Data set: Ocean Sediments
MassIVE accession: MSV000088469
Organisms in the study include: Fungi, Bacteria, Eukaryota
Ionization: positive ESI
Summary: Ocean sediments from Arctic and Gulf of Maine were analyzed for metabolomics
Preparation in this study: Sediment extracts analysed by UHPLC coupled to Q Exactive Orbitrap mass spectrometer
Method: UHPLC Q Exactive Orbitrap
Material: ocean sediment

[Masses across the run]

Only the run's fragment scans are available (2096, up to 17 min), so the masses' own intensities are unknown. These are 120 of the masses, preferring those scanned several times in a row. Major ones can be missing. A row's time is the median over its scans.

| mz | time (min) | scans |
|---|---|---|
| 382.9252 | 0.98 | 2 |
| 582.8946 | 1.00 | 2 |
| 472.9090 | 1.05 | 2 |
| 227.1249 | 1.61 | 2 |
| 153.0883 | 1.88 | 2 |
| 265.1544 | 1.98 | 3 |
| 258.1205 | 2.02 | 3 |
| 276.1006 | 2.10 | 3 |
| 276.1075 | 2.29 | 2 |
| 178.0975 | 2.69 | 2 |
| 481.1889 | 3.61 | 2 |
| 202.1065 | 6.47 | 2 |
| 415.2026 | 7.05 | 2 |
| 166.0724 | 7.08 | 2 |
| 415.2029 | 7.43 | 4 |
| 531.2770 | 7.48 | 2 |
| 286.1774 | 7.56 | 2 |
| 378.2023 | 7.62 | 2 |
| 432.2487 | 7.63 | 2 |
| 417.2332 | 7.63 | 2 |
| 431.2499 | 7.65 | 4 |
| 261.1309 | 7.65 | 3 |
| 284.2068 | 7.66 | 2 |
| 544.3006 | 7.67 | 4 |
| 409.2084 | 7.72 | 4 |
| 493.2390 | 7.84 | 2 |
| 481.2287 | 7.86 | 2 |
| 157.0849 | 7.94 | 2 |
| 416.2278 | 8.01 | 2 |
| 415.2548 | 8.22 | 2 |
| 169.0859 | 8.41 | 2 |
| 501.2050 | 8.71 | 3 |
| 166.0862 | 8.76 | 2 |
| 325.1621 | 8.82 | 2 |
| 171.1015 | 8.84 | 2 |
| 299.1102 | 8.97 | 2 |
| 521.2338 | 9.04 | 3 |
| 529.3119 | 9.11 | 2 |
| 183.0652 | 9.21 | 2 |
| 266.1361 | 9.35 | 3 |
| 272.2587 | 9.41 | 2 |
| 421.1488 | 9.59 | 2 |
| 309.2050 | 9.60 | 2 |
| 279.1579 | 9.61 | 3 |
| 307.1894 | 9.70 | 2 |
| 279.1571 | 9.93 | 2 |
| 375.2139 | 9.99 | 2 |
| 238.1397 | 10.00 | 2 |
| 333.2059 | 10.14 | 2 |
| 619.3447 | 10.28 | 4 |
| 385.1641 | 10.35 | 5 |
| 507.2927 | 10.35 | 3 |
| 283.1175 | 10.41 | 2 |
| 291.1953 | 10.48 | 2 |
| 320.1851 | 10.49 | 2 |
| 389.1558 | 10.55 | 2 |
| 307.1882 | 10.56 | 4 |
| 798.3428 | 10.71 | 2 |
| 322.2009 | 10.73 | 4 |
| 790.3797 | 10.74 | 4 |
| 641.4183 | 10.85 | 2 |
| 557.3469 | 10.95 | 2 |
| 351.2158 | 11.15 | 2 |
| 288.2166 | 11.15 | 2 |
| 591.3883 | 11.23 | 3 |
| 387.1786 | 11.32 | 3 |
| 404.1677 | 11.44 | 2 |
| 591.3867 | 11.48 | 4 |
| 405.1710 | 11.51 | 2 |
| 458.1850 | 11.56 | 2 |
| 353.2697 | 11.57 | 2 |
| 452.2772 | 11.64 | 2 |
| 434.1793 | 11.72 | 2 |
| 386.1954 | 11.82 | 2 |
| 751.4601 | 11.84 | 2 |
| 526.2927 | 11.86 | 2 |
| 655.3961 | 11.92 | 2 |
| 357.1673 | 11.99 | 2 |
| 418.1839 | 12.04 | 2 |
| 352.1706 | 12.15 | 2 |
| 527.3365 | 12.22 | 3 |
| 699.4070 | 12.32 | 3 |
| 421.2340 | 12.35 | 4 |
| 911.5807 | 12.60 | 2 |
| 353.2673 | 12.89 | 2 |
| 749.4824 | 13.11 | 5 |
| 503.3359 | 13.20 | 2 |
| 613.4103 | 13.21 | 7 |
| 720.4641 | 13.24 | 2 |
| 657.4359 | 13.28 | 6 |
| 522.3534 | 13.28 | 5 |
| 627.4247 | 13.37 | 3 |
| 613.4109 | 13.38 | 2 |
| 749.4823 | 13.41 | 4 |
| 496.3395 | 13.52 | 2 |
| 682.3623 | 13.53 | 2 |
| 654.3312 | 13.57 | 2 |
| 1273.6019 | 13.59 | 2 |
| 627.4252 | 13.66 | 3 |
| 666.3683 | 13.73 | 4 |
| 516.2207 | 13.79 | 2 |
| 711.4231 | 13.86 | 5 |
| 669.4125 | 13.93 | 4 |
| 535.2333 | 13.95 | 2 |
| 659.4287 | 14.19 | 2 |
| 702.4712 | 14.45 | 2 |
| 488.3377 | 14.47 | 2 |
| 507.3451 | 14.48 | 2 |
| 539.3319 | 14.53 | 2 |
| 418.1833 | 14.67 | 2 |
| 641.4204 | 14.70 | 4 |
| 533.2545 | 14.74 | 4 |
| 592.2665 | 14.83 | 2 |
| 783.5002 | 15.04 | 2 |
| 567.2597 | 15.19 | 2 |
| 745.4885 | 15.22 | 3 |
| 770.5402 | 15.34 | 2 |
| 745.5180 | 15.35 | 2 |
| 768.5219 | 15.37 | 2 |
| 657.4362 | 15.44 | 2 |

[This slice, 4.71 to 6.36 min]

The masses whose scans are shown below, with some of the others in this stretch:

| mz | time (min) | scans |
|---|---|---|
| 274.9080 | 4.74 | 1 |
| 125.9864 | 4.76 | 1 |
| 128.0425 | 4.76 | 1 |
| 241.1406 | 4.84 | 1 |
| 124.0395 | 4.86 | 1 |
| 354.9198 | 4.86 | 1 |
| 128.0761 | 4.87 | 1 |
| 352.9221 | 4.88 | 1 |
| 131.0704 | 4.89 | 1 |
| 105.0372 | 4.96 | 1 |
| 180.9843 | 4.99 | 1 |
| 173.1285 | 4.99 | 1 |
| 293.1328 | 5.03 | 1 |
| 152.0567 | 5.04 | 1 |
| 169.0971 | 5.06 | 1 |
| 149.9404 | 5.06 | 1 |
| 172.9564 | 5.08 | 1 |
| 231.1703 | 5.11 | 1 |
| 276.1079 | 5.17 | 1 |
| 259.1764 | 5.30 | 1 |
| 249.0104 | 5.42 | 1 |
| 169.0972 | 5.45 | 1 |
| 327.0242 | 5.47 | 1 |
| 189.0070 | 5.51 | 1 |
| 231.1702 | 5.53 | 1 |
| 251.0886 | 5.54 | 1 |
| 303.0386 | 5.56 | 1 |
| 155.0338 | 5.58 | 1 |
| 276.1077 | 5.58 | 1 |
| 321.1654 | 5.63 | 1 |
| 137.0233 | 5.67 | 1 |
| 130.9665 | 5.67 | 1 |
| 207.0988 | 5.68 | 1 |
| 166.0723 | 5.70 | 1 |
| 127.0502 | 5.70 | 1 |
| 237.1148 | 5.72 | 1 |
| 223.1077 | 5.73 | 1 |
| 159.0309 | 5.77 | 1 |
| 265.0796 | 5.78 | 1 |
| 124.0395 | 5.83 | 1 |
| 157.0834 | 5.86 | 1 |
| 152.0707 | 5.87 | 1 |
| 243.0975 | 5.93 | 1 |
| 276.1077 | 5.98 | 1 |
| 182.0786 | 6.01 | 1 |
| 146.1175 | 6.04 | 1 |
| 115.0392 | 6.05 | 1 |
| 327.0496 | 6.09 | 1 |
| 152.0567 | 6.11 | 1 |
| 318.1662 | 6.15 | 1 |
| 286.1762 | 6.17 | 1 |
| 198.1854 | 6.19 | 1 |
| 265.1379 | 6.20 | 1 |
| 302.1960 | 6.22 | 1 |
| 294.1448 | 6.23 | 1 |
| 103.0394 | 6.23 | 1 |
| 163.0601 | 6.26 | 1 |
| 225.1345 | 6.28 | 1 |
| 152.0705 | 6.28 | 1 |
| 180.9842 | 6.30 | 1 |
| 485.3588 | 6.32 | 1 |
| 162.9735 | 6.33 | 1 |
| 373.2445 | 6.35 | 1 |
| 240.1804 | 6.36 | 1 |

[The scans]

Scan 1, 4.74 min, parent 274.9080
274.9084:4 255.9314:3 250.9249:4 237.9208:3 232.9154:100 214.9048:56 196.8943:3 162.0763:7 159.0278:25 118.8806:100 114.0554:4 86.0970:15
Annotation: Likely inorganic or metal-containing ion.

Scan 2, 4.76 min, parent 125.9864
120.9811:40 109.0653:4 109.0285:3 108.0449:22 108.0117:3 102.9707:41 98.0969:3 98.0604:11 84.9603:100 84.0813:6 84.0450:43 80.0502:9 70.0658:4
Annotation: Probably not a sample metabolite as such: calcium adduct ion, CaC3H4NO2+.

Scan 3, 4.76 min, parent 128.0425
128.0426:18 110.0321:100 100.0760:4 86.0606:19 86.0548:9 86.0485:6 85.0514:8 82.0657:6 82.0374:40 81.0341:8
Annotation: The ion is C6H7O3+. The selected precursor is its M+1 isotope peak.

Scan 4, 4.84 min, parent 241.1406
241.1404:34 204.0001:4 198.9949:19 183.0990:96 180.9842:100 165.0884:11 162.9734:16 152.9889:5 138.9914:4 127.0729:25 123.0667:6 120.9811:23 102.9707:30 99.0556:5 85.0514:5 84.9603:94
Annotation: By mass alone: 123.0667 C5H7N4+.

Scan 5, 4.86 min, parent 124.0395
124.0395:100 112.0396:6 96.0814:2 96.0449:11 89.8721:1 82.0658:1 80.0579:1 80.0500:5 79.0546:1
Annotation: C6H6NO2+; most likely C6H5NO2 as [M+H]+. No structure assigned.
Assigned peaks:
- 80.0500 C5H6N+ loss of CO2
- 96.0449 C5H6NO+ loss of CO
- 124.0395 precursor

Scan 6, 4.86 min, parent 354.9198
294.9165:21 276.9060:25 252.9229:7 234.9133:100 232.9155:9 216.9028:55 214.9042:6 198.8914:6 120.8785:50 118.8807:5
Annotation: Likely inorganic or metal-containing ion.

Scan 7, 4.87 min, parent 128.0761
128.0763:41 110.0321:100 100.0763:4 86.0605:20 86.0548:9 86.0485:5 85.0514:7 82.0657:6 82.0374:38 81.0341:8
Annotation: No confident match or formula.

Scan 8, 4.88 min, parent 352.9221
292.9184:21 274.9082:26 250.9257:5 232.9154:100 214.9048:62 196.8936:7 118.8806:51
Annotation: Likely inorganic or metal-containing ion.

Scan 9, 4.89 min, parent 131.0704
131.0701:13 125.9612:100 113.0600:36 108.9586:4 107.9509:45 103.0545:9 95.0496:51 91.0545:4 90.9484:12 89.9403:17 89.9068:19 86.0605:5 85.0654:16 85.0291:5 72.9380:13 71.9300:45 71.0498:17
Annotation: C6H11O3+; most likely C6H10O3 as [M+H]+. No structure assigned. Much of the strong signal is not assigned to this ion.

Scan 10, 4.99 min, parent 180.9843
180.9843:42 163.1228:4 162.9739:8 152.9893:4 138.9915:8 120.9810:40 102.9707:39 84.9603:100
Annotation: Probably not a sample metabolite as such: calcium adduct ion, CaC3H9O4S+.

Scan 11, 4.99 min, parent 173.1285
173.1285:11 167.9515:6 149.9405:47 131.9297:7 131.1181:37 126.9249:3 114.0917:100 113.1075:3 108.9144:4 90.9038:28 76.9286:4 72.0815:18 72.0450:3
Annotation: [M+H]+ of C8H16N2O2, probably N-(4-acetamidobutyl)acetamide, CC(=O)NCCCCNC(C)=O.
Assigned peaks:
- 72.0815 C4H10N+
- 114.0917 C6H12NO+ from *CCCCNC(C)=O
- 131.1181 C6H15N2O+ loss of C2H2O
- 173.1285 precursor
Chance of each structure for C8H16N2O2 [M+H]+:
- 74% N-(4-acetamidobutyl)acetamide, CC(=O)NCCCCNC(C)=O
- 26% not listed

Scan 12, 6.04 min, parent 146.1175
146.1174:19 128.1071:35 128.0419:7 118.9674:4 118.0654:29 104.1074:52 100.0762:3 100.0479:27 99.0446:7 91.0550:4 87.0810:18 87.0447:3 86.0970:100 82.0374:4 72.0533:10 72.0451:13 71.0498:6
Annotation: The ion is C7H16NO2+.
Assigned peaks:
- 71.0498 C4H7O+ loss of C3H9NO
- 72.0451 C3H6NO+ loss of C4H10O
- 86.0970 C5H12N+ loss of C2H4O2
- 87.0810 C5H11O+ loss of C2H5NO
- 104.1074 C5H14NO+ loss of C2H2O
- 128.1071 C7H14NO+ loss of H2O
- 146.1174 precursor

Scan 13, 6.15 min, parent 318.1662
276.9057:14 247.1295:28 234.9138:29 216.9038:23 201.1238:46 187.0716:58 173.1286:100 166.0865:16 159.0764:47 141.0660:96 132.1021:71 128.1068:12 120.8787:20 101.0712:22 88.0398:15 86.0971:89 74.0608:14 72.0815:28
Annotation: C13H24N3O6+; most likely C13H23N3O6 as [M+H]+. No structure assigned.
Assigned peaks:
- 72.0815 C4H10N+
- 74.0608 C3H8NO+
- 86.0971 C5H12N+
- 88.0398 C3H6NO2+
- 101.0712 C4H9N2O+
- 128.1068 C7H14NO+
- 132.1021 C6H14NO2+
- 141.0660 C6H9N2O2+
- 159.0764 C6H11N2O3+
- 166.0865 C9H12NO2+
- 173.1286 C8H17N2O2+
- 187.0716 C7H11N2O4+
- 201.1238 C9H17N2O3+
- 247.1295 C10H19N2O5+ loss of C3H5NO

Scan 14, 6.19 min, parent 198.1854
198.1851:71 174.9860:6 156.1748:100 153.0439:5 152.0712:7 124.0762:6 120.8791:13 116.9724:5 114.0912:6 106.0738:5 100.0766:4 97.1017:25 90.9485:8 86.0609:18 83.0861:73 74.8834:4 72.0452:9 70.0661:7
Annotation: C12H24NO+; most likely C12H23NO as [M+H]+. No structure assigned.
Assigned peaks:
- 70.0661 C4H8N+
- 72.0452 C3H6NO+
- 83.0861 C6H11+
- 86.0609 C4H8NO+
- 97.1017 C7H13+
- 100.0766 C5H10NO+ loss of C7H14
- 114.0912 C6H12NO+ loss of C6H12
- 156.1748 C10H22N+ loss of C2H2O
- 198.1851 precursor

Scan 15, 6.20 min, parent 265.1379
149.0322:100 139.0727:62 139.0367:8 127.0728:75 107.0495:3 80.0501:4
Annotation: Tentatively Nc1nc(N)nc(NCNc2nc(N)nc(N)n2)n1 or a related isomer (C7H12N12, [M+H]+).
Chance of each structure for C7H12N12 [M+H]+:
- 39% Nc1nc(N)nc(NCNc2nc(N)nc(N)n2)n1
- 61% not listed

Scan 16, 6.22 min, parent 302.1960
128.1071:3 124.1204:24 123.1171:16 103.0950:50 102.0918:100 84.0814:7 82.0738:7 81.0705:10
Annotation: [M+H]+ of C15H27NO5; best candidate, uncertain: CC1(C)CC(OC(=O)CCC(=O)O)CC(C)(C)N1CCO.
Assigned peaks:
- 81.0705 C6H9+
- 84.0814 C5H10N+
- 102.0918 C5H12NO+
- 123.1171 C9H15+
Chance of each structure for C15H27NO5 [M+H]+:
- 64% CC1(C)CC(OC(=O)CCC(=O)O)CC(C)(C)N1CCO
- 5% CC1(C)CC(O)CC(C)(C)N1CCOC(=O)CCC(=O)O
- 4% CCON1C(C)(C)CC(OC(=O)CCC(=O)O)CC1(C)C
- 3% CC(O)N1C(C)(C)CC(OC(=O)CCC(=O)O)CC1(C)C
- 24% not listed

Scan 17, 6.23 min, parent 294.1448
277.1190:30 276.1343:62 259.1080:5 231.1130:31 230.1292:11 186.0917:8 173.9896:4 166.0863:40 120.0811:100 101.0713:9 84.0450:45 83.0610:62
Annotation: Tentatively Gln-Phe, NC(=O)CCC(N)C(=O)NC(Cc1ccccc1)C(=O)O or a related isomer (C14H19N3O4, [M+H]+).
Assigned peaks:
- 83.0610 C4H7N2+
- 84.0450 C4H6NO+
- 101.0713 C4H9N2O+
- 120.0811 C8H10N+
- 166.0863 C9H12NO2+
- 186.0917 C12H12NO+
- 230.1292 C13H16N3O+ loss of CH2O2 + H2O
- 231.1130 C13H15N2O2+ loss of CH5NO2
- 259.1080 C14H15N2O3+ loss of H2O + NH3
- 276.1343 C14H18N3O3+ loss of H2O
- 277.1190 C14H17N2O4+ loss of NH3

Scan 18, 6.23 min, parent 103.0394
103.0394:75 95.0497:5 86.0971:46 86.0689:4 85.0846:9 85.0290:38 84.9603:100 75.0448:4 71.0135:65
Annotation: Mass differences fit H2O to 85.0290, CH4O to 71.0135. By mass alone: 85.0290 C4H5O2+.

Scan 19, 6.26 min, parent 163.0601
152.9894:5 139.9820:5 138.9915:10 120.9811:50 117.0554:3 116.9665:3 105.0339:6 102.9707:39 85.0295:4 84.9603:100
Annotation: Best ion formula, uncertain: C6H11O5+. Much of the strong signal is not assigned to this ion.

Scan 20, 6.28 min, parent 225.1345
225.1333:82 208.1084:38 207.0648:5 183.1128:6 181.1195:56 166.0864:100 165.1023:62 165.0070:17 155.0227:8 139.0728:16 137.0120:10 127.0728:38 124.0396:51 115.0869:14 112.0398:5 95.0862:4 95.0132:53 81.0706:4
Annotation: Mass differences fit NH3 to 208.1084. By mass alone: 165.1023 C9H13N2O+, 124.0396 C6H6NO2+, 115.0869 C5H11N2O+.

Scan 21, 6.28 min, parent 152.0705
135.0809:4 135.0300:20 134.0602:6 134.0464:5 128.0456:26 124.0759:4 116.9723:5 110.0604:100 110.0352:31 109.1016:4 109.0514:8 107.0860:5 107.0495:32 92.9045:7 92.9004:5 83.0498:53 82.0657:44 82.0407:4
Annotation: The ion is C8H10NO2+.
Assigned peaks:
- 82.0657 C5H8N+ loss of C3H2O2
- 83.0498 C5H7O+ loss of C3H3NO
- 107.0495 C7H7O+ loss of CH3NO
- 110.0604 C6H8NO+ loss of C2H2O
- 124.0759 C7H10NO+ loss of CO
- 134.0602 C8H8NO+ loss of H2O

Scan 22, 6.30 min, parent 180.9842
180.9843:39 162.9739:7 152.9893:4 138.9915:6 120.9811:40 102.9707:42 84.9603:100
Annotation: Probably not a sample metabolite as such: calcium adduct ion, CaC3H9O4S+.

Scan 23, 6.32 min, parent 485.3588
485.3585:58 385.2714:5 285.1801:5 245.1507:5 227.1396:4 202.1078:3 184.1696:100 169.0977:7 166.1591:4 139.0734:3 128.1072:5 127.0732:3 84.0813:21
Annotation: Best ion formula, uncertain: C26H49N2O6+.
Assigned peaks:
- 84.0813 C5H10N+
- 128.1072 C7H14NO+
- 169.0977 C8H13N2O2+
- 184.1696 C11H22NO+
- 245.1507 C11H21N2O4+
- 385.2714 C20H37N2O5+
- 485.3585 precursor
Chance of each structure for C26H48N2O6 [M+H]+:
- 16% CC1(C)CC(O)CC(C)(C)N1CCOC(=O)CCC(=O)OCCN1C(C)(C)CC(O)CC1(C)C (in silico)
- 84% not listed

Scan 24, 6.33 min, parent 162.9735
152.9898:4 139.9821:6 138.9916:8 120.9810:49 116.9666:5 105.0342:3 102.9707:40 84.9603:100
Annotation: Probably not a sample metabolite as such: calcium adduct ion, CaC3H7O3S+.

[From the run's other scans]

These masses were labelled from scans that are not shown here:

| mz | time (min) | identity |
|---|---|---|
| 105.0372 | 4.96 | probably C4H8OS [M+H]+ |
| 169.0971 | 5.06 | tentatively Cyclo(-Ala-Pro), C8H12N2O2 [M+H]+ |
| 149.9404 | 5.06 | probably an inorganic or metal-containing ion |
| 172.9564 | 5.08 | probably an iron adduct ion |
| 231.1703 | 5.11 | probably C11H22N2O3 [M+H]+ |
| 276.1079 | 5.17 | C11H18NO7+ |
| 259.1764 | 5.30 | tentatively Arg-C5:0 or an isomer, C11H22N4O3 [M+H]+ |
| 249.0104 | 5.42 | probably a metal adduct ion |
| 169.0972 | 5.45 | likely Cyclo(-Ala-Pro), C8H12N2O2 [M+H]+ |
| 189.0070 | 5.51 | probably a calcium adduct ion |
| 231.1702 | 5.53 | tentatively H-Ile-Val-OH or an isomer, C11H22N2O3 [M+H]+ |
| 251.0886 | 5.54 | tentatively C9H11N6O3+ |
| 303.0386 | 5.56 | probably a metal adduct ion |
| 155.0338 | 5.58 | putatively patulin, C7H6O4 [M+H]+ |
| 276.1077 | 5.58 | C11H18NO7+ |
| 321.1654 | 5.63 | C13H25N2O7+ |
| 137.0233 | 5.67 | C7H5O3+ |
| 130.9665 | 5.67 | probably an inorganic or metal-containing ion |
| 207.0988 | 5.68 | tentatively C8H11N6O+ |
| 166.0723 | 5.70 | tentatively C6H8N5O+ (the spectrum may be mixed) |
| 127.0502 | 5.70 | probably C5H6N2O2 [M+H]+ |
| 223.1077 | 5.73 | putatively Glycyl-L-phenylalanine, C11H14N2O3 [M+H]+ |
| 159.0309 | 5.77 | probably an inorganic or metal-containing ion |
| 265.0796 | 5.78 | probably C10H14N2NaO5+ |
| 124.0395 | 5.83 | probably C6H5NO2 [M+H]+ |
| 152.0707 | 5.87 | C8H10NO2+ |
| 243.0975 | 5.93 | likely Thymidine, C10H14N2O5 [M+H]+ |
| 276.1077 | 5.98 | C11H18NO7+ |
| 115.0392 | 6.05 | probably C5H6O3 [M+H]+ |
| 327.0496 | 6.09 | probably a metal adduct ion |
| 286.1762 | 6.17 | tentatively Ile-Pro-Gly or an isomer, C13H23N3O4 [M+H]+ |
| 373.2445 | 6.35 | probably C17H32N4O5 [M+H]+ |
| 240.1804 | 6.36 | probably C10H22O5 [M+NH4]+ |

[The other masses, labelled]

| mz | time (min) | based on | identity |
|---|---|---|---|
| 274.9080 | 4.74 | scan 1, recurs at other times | probably an inorganic or metal-containing ion (perhaps background, or a peak's tail) |
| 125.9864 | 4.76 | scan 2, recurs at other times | probably a calcium adduct ion (perhaps background, or a peak's tail) |
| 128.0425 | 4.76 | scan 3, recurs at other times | perhaps an isotope peak of C6H7O3+ (perhaps background, or a peak's tail) |
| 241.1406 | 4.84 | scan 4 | unlabelled |
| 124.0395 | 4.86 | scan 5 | probably C6H5NO2 [M+H]+ |
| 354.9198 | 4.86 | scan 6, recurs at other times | probably an inorganic or metal-containing ion (perhaps background, or a peak's tail) |
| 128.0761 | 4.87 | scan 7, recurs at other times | unlabelled (perhaps background, or a peak's tail) |
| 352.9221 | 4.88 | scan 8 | probably an inorganic or metal-containing ion |
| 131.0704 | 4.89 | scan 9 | probably C6H10O3 [M+H]+ (the spectrum may be mixed) |
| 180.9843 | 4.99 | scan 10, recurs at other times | probably a calcium adduct ion (perhaps background, or a peak's tail) |
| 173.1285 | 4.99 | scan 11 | likely N-(4-acetamidobutyl)acetamide, C8H16N2O2 [M+H]+ |
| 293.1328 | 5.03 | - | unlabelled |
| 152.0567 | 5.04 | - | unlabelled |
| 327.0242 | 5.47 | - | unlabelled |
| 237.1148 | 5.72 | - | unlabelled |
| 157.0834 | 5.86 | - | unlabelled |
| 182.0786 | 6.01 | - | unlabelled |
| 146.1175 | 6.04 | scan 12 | C7H16NO2+ |
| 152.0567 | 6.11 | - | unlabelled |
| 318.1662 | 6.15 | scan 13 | probably C13H23N3O6 [M+H]+ |
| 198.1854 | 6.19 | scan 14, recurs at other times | probably C12H23NO [M+H]+ (perhaps background, or a peak's tail) |
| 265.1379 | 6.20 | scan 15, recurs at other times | tentatively Nc1nc(N)nc(NCNc2nc(N)nc(N)n2)n1 or an isomer, C7H12N12 [M+H]+, usually a lab contaminant (perhaps background, or a peak's tail) |
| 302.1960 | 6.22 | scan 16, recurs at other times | tentatively CC1(C)CC(OC(=O)CCC(=O)O)CC(C)(C)N1CCO, C15H27NO5 [M+H]+, usually a lab contaminant (perhaps background, or a peak's tail) |
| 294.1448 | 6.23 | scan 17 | tentatively Gln-Phe or an isomer, C14H19N3O4 [M+H]+ |
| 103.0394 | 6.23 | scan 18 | unlabelled |
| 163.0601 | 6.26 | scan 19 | tentatively C6H11O5+ (the spectrum may be mixed) |
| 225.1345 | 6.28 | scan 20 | unlabelled |
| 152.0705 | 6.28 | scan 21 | C8H10NO2+ |
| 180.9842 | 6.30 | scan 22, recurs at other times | probably a calcium adduct ion (perhaps background, or a peak's tail) |
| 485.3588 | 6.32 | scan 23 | tentatively C26H49N2O6+ |
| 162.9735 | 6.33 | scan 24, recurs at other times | probably a calcium adduct ion (perhaps background, or a peak's tail) |